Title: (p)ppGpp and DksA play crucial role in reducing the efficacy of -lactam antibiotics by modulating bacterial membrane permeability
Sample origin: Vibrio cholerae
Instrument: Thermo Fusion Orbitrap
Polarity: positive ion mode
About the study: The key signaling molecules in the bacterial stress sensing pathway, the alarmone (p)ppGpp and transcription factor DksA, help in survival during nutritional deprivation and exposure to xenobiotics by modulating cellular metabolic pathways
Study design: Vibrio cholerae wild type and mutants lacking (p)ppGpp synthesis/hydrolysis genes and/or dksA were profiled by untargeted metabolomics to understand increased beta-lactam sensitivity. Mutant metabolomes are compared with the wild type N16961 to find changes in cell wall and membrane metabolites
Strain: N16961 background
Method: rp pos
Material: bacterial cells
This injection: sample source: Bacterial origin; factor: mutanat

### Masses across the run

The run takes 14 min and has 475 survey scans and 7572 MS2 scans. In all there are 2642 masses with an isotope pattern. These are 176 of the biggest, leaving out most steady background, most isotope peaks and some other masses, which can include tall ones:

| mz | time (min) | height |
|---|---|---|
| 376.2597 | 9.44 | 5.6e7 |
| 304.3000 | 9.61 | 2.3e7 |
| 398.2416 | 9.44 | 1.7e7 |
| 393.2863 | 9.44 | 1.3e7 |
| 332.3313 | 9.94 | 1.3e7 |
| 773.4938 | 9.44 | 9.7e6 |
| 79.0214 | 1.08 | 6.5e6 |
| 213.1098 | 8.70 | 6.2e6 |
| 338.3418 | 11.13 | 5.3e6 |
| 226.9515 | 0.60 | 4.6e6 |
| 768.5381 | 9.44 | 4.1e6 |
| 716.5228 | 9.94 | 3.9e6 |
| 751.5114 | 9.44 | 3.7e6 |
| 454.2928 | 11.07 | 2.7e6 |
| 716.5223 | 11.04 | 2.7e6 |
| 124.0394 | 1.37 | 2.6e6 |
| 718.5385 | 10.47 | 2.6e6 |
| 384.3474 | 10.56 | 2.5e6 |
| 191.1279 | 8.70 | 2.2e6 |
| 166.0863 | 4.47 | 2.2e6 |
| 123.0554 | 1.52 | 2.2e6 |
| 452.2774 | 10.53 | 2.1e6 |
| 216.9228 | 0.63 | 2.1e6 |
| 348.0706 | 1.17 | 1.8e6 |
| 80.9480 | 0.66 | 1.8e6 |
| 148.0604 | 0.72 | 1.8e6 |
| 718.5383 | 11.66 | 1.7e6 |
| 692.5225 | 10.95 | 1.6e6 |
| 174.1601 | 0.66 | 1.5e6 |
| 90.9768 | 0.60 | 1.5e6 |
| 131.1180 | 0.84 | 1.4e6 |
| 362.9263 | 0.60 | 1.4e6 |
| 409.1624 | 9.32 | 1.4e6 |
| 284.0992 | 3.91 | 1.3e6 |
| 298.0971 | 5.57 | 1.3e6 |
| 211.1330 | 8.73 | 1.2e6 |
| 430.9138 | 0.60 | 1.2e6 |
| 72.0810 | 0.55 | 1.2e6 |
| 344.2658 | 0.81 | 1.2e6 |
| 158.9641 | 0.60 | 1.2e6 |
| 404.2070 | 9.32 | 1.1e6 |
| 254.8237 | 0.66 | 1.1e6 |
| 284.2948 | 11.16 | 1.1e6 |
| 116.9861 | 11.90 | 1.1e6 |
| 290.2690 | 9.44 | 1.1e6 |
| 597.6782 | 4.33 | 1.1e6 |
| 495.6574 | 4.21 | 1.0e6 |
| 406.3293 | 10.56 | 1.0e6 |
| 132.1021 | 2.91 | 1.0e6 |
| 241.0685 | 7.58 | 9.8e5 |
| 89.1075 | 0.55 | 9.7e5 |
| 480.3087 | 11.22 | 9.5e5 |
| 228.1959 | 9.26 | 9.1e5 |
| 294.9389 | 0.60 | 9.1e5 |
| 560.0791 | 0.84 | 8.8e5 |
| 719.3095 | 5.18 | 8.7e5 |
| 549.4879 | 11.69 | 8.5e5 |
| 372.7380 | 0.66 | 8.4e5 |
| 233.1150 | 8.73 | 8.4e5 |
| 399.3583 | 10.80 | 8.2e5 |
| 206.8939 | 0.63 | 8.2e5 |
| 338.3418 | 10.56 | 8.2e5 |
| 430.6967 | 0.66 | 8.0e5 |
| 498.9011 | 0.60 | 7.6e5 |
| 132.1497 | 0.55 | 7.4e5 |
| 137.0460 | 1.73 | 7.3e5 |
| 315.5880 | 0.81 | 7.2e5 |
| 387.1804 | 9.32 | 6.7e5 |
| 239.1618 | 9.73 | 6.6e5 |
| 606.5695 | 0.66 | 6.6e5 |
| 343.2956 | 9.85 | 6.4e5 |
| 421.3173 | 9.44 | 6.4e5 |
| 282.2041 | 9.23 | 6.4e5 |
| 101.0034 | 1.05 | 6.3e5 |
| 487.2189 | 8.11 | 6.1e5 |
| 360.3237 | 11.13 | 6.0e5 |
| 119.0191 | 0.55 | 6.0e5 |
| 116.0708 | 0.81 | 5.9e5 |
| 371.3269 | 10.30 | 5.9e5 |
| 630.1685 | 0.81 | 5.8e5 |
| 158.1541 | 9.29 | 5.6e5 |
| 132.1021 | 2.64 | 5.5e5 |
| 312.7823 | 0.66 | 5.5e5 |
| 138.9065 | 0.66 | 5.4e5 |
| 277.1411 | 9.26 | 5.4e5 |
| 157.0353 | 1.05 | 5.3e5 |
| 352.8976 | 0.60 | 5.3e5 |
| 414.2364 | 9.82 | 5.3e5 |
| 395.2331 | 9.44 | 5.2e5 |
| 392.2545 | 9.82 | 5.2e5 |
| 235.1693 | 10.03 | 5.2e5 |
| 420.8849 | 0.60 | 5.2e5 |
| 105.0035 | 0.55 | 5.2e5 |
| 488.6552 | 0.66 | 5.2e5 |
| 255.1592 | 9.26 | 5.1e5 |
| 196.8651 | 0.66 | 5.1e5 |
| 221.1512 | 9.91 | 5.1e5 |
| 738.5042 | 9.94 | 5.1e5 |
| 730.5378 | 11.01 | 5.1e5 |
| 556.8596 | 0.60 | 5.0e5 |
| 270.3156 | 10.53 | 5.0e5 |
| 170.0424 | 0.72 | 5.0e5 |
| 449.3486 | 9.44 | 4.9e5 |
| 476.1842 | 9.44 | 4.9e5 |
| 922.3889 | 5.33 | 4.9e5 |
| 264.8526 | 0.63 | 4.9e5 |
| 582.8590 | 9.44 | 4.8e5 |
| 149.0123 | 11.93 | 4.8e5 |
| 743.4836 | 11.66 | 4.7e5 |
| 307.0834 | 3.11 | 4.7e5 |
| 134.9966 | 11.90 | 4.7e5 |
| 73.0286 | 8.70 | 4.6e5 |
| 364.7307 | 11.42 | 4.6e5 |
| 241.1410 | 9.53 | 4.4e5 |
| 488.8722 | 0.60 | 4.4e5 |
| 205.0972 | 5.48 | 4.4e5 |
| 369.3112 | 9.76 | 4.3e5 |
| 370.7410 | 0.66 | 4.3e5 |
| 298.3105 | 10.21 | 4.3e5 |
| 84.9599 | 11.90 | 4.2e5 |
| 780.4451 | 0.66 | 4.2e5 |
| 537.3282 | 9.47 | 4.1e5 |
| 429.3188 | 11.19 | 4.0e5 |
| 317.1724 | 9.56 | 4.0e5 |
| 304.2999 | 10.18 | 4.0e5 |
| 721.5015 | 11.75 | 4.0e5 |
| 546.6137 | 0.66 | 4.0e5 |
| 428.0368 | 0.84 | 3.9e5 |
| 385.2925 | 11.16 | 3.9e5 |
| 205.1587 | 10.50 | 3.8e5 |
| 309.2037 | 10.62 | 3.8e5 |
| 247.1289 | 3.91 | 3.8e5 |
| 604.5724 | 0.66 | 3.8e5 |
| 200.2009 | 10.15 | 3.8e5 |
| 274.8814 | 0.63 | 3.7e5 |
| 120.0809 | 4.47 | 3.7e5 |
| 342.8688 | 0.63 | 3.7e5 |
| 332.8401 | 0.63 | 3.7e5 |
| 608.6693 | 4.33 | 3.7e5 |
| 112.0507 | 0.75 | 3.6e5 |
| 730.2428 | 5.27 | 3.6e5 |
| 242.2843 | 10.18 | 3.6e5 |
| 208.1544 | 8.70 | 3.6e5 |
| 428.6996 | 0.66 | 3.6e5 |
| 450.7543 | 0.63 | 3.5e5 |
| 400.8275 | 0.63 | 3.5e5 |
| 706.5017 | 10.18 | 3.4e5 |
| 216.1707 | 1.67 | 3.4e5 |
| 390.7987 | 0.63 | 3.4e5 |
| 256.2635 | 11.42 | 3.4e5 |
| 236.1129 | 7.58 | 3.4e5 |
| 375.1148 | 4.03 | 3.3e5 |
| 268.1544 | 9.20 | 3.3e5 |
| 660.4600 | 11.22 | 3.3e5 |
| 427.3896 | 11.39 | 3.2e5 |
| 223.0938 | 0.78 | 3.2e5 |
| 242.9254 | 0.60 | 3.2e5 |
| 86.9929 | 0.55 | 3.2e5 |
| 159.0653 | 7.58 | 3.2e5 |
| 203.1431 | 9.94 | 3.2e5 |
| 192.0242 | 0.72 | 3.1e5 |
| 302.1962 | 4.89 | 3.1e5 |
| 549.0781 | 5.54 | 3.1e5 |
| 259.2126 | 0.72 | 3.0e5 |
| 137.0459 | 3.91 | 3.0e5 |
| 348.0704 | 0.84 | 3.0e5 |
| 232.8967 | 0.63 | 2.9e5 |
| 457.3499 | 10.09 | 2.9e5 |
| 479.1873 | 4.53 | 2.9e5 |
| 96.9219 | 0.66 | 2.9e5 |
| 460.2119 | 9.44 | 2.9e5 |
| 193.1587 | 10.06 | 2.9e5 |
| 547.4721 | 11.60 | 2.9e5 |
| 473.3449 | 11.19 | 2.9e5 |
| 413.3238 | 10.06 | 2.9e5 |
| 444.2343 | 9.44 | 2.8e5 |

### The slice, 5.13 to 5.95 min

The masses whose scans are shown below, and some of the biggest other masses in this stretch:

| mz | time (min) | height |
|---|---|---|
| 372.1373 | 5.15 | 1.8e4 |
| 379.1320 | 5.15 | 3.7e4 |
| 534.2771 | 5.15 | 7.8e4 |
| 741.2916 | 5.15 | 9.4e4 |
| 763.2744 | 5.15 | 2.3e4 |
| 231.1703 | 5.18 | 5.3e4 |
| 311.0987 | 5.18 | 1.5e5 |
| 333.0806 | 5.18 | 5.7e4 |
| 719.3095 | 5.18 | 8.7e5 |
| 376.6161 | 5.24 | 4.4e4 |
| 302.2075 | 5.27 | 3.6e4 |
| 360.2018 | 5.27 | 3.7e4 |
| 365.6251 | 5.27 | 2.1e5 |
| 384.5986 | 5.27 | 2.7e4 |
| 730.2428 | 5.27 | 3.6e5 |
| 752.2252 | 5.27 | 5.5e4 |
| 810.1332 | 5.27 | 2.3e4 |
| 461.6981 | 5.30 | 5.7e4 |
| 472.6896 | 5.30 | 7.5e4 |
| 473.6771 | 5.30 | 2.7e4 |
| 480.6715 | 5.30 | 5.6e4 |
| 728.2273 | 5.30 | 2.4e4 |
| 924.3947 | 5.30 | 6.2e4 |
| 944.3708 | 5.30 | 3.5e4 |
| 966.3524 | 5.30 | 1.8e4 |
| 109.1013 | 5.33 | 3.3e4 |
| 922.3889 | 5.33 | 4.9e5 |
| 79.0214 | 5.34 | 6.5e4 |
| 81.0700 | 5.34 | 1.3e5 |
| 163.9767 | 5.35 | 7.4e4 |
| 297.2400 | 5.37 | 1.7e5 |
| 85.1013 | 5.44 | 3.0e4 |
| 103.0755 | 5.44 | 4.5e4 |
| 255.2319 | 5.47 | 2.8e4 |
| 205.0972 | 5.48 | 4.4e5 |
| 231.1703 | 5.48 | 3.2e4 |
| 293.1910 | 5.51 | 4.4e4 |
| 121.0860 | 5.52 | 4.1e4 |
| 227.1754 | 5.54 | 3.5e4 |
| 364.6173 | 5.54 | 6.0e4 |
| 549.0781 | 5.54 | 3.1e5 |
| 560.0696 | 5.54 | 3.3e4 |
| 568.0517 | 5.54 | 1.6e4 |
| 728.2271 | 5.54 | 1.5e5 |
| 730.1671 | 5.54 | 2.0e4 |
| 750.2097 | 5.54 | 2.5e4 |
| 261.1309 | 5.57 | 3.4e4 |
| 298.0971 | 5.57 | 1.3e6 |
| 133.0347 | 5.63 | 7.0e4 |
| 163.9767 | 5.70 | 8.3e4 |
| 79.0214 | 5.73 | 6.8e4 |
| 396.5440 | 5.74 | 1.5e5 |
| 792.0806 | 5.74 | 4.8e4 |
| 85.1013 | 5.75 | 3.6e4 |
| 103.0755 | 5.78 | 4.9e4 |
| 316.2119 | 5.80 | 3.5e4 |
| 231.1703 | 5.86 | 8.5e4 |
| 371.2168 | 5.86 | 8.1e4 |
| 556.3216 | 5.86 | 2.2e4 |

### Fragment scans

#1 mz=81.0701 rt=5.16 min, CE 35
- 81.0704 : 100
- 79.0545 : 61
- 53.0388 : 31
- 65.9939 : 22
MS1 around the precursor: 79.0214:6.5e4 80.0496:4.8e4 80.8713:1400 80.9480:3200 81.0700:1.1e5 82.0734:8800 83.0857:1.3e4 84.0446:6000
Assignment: Best ion formula, uncertain: C6H9+. Possibly formed in the source.

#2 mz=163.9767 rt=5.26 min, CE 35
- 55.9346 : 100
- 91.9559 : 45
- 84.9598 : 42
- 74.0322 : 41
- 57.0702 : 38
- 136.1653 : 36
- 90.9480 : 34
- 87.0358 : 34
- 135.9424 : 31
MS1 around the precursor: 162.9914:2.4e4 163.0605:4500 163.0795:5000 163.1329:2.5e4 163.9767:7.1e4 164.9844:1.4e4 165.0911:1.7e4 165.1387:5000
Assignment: Likely inorganic or metal-containing ion.

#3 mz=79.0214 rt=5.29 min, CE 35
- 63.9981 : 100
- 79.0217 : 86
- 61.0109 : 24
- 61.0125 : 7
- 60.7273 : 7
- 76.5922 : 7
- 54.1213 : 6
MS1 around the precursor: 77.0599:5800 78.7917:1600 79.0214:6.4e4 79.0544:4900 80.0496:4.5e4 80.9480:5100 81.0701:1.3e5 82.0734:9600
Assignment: C2H7OS+; most likely C2H6OS as [M+H]+. No structure assigned.
Ranked candidates for C2H6OS [M+H]+: Dimethyl sulfoxide, C[S+](C)[O-] 0.38; 2-Mercaptoethanol, OCCS 0.09; 1-sulfanylethanol, CC(O)S 0.06; other 0.47
Fragment ions: 61.0109: C2H5S+ (loss of H2O); 79.0217: C2H7OS+ (precursor)

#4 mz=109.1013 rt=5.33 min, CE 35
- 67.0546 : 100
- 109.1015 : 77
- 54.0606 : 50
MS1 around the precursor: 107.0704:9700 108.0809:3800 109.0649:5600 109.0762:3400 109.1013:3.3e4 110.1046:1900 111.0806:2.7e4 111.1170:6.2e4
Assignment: Ion formula C8H13+; adduct and structure open. This scan alone may not settle the call.
Fragment ions: 67.0546: C5H7+ (loss of C3H6); 109.1015: C8H13+ (precursor)

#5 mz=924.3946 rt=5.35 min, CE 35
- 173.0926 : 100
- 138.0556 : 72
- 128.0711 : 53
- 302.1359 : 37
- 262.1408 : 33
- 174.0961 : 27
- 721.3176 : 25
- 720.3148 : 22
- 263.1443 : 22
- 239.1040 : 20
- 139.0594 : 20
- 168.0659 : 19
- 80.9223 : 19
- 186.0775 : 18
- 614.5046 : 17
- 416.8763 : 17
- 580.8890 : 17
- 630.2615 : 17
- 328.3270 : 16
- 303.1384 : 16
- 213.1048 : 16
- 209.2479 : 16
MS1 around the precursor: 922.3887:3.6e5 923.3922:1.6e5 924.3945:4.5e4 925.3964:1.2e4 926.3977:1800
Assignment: Tentatively (NAG)(anNAM)-AemA, CC(=O)NC1C(OC2C3COC(O3)C(NC(C)=O)C2OC(C)C(=O)NC(C)C(=O)NC(CCC(=O)NC(CCCC(N)C(=O)O)C(=O)NC(C)C(=O)O)C(=O)O)OC(CO)C(O)C1O or a related isomer (C37H59N7O20, [M+H]+). What was isolated is the M+2 isotope of that ion.

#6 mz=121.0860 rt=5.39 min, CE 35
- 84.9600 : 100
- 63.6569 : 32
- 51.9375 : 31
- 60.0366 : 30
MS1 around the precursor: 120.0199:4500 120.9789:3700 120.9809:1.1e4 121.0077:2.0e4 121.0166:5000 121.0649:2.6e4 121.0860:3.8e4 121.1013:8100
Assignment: Best ion formula, uncertain: C5H13O3+. Much of the strong signal is not assigned to this ion. The spectrum may be mixed.

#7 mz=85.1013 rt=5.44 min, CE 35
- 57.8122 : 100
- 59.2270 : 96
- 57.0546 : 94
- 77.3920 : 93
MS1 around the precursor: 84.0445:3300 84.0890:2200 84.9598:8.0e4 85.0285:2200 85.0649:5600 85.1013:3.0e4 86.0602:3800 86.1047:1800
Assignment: Best ion formula, uncertain: C6H13+. Possibly formed in the source. Much of the strong signal is not assigned to this ion. The spectrum may be mixed.

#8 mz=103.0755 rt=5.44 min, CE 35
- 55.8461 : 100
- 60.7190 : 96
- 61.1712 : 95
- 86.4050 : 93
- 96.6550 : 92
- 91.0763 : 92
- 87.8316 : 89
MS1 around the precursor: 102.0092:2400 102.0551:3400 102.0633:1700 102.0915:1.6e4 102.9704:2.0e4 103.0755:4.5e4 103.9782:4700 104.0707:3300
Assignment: Best ion formula, uncertain: C5H11O2+. This scan alone may not settle the call. Much of the strong signal is not assigned to this ion.

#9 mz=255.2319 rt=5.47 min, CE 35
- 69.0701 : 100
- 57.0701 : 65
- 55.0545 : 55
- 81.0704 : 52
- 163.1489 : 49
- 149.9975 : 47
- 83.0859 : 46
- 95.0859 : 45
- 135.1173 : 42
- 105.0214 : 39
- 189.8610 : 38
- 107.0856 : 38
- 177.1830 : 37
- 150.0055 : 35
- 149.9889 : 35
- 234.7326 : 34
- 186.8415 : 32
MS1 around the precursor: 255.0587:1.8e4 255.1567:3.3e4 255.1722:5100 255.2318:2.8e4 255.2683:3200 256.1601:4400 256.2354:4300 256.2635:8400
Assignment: C16H31O2+; most likely C16H30O2 as [M+H]+. No structure assigned. The spectrum may be mixed.
Fragment ions: 55.0545: C4H7+; 57.0701: C4H9+ (loss of C12H22O2); 69.0701: C5H9+ (loss of C11H22O2); 81.0704: C6H9+ (loss of C10H22O2); 83.0859: C6H11+ (loss of C10H20O2); 95.0859: C7H11+ (loss of C9H20O2); 107.0856: C8H11+; 135.1173: C10H15+

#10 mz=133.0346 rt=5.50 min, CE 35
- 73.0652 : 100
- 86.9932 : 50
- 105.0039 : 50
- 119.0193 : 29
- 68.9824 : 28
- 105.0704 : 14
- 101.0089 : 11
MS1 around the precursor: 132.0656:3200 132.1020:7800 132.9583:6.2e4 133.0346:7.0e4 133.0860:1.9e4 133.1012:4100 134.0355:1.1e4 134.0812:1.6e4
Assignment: Reads as magnesium adduct ion (MgC3H9O4+). The spectrum may be mixed.

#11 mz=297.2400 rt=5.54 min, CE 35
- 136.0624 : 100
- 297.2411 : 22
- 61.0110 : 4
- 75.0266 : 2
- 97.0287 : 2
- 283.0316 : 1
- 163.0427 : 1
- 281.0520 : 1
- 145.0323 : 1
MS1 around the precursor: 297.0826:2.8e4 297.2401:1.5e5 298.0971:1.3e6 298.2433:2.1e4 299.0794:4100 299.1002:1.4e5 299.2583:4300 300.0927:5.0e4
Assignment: Ion formula C16H34NaO3+; adduct and structure open. This ion alone may not settle the call. Much of the strong signal is not assigned to this ion.

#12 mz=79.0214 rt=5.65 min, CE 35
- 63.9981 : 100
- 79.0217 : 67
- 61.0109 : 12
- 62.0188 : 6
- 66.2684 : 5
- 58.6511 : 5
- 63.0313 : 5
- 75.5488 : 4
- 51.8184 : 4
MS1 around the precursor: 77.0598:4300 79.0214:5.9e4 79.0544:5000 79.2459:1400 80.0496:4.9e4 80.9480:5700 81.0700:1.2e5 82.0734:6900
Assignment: Dimethyl sulfoxide, C[S+](C)[O-]; C2H6OS, [M+H]+. No standard was run.
Ranked candidates for C2H6OS [M+H]+: Dimethyl sulfoxide, C[S+](C)[O-] 0.90; other 0.10
Fragment ions: 61.0109: C2H5S+ (loss of H2O); 79.0217: C2H7OS+ (precursor)

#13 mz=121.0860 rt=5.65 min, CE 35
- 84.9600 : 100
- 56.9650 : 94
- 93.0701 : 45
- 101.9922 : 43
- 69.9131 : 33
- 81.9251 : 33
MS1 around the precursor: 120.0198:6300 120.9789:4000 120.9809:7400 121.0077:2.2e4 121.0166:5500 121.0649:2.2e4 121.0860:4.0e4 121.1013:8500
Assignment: Best ion formula, uncertain: C5H13O3+. This scan alone may not settle the call. Much of the strong signal is not assigned to this ion. The spectrum may be mixed.

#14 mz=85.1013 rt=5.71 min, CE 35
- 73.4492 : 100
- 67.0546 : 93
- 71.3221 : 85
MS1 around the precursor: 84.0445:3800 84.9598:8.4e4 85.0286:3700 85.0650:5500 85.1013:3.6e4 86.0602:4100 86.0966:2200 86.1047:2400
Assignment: Best ion formula, uncertain: C6H13+. This scan alone may not settle the call. Much of the strong signal is not assigned to this ion. The spectrum may be mixed.

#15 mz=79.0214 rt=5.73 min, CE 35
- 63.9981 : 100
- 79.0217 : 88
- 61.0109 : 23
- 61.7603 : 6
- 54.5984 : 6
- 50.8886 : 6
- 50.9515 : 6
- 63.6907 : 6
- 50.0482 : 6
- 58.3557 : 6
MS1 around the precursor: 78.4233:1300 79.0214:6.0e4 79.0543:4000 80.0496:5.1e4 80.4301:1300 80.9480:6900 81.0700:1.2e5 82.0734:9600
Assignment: Ion formula C2H7OS+; adduct and structure open.
Ranked candidates for C2H6OS [M+H]+: Dimethyl sulfoxide, C[S+](C)[O-] 0.21; 2-Mercaptoethanol, OCCS 0.04; 1-sulfanylethanol, CC(O)S 0.03; other 0.72
Fragment ions: 61.0109: C2H5S+ (loss of H2O); 79.0217: C2H7OS+ (precursor)

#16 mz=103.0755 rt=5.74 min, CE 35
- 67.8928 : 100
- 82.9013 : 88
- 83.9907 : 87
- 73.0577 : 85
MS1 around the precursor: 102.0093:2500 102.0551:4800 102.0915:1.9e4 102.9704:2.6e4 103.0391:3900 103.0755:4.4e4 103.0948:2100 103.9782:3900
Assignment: C5H11O2+; most likely C5H10O2 as [M+H]+. No structure assigned. Much of the strong signal is not assigned to this ion.

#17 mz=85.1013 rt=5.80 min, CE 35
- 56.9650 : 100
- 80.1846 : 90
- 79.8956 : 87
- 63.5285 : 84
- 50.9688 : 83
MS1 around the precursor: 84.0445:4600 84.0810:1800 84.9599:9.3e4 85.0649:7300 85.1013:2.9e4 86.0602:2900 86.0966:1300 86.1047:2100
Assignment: Best ion formula, uncertain: C6H13+. Much of the strong signal is not assigned to this ion. The spectrum may be mixed.

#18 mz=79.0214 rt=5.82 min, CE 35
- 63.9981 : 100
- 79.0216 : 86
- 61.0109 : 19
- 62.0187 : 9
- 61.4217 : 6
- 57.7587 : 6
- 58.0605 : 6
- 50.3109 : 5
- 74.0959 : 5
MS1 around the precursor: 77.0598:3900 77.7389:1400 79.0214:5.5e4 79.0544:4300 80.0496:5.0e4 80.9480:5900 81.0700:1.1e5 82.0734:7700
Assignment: Dimethyl sulfoxide, C[S+](C)[O-]; C2H6OS, [M+H]+. No standard was run.
Ranked candidates for C2H6OS [M+H]+: Dimethyl sulfoxide, C[S+](C)[O-] 0.90; other 0.10
Fragment ions: 61.0109: C2H5S+ (loss of H2O); 79.0216: C2H7OS+ (precursor)

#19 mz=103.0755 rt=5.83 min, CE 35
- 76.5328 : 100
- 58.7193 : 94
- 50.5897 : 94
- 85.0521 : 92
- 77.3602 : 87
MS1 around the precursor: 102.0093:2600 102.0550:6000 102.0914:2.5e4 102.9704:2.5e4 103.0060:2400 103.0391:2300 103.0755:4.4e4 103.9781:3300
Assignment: Best ion formula, uncertain: C5H11O2+. This scan alone may not settle the call. Much of the strong signal is not assigned to this ion.

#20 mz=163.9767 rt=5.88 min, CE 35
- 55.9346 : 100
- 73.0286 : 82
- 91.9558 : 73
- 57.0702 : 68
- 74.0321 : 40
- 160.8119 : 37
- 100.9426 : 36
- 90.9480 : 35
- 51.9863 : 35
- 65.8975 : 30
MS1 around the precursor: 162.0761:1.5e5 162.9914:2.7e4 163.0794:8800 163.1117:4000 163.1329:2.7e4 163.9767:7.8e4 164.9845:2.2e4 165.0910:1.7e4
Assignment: Likely inorganic or metal-containing ion.

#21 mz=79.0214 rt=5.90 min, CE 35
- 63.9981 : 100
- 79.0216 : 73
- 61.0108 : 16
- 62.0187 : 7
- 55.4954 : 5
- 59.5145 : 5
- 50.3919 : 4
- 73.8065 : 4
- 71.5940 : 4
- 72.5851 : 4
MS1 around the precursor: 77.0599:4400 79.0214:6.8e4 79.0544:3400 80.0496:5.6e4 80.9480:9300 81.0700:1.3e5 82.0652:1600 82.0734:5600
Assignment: Dimethyl sulfoxide, C[S+](C)[O-]; C2H6OS, [M+H]+. No standard was run.
Ranked candidates for C2H6OS [M+H]+: Dimethyl sulfoxide, C[S+](C)[O-] 0.90; other 0.10
Fragment ions: 61.0108: C2H5S+ (loss of H2O); 79.0216: C2H7OS+ (precursor)

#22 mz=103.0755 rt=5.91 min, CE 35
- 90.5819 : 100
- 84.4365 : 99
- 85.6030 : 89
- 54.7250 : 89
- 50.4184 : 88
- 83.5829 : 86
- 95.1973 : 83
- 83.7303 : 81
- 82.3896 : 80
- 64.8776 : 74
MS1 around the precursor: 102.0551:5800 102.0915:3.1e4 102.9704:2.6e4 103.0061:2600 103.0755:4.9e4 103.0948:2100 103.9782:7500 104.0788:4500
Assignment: Best ion formula, uncertain: C5H11O2+. This scan alone may not settle the call. Much of the strong signal is not assigned to this ion.

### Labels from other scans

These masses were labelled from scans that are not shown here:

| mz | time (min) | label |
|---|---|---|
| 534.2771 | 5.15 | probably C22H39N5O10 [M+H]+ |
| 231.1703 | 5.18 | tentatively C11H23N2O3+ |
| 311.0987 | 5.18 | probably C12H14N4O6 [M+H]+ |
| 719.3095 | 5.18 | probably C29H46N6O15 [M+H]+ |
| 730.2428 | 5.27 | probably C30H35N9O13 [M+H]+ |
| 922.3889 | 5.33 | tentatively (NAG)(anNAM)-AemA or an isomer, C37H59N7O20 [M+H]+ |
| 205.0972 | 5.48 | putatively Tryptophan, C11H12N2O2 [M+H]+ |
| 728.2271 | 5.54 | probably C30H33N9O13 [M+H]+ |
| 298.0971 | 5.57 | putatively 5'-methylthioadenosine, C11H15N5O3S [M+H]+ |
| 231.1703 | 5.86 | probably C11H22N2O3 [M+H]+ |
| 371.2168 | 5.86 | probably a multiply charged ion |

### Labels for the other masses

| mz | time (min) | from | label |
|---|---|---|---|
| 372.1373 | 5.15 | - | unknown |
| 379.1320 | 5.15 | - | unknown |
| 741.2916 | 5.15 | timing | probably [M+Na]+ of the molecule that gives 719.3095 (C29H46N6O15) |
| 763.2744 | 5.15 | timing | probably [M+2Na-H]+ of the molecule that gives 719.3095 (C29H46N6O15) |
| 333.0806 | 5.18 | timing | probably [M+Na]+ of the molecule that gives 311.0987 (C12H14N4O6) |
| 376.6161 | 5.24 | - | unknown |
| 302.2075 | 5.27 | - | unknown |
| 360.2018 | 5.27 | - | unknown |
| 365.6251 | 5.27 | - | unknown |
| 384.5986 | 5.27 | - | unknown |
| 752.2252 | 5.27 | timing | probably [M+Na]+ of the molecule that gives 730.2428 (C30H35N9O13) |
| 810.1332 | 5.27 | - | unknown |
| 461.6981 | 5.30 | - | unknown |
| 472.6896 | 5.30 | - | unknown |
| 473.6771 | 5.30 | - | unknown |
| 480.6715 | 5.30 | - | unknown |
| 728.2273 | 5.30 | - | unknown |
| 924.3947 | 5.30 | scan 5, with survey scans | probably an isotope peak of 922.3889 |
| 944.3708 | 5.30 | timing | probably [M+Na]+ of the molecule that gives 922.3889 (tentatively (NAG)(anNAM)-AemA or an isomer) |
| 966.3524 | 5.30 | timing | probably [M+2Na-H]+ of the molecule that gives 922.3889 (tentatively (NAG)(anNAM)-AemA or an isomer) |
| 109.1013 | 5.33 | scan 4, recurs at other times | probably C8H13+ (perhaps background, or a peak's tail) |
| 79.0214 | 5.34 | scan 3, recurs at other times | probably C2H6OS [M+H]+ (perhaps background, or a peak's tail) |
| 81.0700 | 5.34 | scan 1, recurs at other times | tentatively C6H9+ (perhaps background, or a peak's tail) |
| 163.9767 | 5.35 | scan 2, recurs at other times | probably an inorganic or metal-containing ion (perhaps background, or a peak's tail) |
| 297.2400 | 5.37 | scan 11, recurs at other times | probably C16H34NaO3+ (the spectrum may be mixed) (perhaps background, or a peak's tail) |
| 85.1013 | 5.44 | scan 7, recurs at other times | tentatively C6H13+ (the spectrum may be mixed) (perhaps background, or a peak's tail) |
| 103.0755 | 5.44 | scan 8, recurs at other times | tentatively C5H11O2+ (the spectrum may be mixed) (perhaps background, or a peak's tail) |
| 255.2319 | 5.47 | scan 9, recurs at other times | probably C16H30O2 [M+H]+ (the spectrum may be mixed) (perhaps background, or a peak's tail) |
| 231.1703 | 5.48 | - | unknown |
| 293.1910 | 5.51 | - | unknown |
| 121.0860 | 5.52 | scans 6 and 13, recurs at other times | tentatively C5H13O3+ (the spectrum may be mixed) (perhaps background, or a peak's tail) |
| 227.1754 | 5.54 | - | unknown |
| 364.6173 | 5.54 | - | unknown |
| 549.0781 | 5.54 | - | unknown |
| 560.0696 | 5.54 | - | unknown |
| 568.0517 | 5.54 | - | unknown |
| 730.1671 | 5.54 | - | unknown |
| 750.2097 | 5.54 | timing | probably [M+Na]+ of the molecule that gives 728.2271 (C30H33N9O13) |
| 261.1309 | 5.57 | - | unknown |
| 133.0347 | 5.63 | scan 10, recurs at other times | probably a magnesium adduct ion (perhaps background, or a peak's tail) |
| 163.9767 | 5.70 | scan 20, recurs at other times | probably an inorganic or metal-containing ion (perhaps background, or a peak's tail) |
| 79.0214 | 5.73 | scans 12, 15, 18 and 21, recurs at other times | Dimethyl sulfoxide, C2H6OS [M+H]+, usually a lab contaminant (perhaps background, or a peak's tail) |
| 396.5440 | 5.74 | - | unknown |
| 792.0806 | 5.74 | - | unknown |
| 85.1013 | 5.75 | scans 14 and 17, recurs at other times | tentatively C6H13+ (the spectrum may be mixed) (perhaps background, or a peak's tail) |
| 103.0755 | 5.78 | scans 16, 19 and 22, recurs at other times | probably C5H10O2 [M+H]+ (the spectrum may be mixed) (perhaps background, or a peak's tail) |
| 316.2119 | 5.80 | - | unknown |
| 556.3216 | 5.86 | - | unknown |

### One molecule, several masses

- At 5.18 min, 3 masses probably come from one molecule, C29H46N6O15: 719.3095 [M+H]+, 741.2916 [M+Na]+ and 763.2744 [M+2Na-H]+.
- At 5.18 min, 2 masses probably come from one molecule, C12H14N4O6: 311.0987 [M+H]+ and 333.0806 [M+Na]+.
- At 5.27 min, 2 masses probably come from one molecule, C30H35N9O13: 730.2428 [M+H]+ and 752.2252 [M+Na]+.
- At 5.33 min, 3 masses probably come from one molecule, tentatively (NAG)(anNAM)-AemA or an isomer (C37H59N7O20): 922.3889 [M+H]+, 944.3708 [M+Na]+ and 966.3524 [M+2Na-H]+.
- At 5.54 min, 2 masses probably come from one molecule, C30H33N9O13: 728.2271 [M+H]+ and 750.2097 [M+Na]+.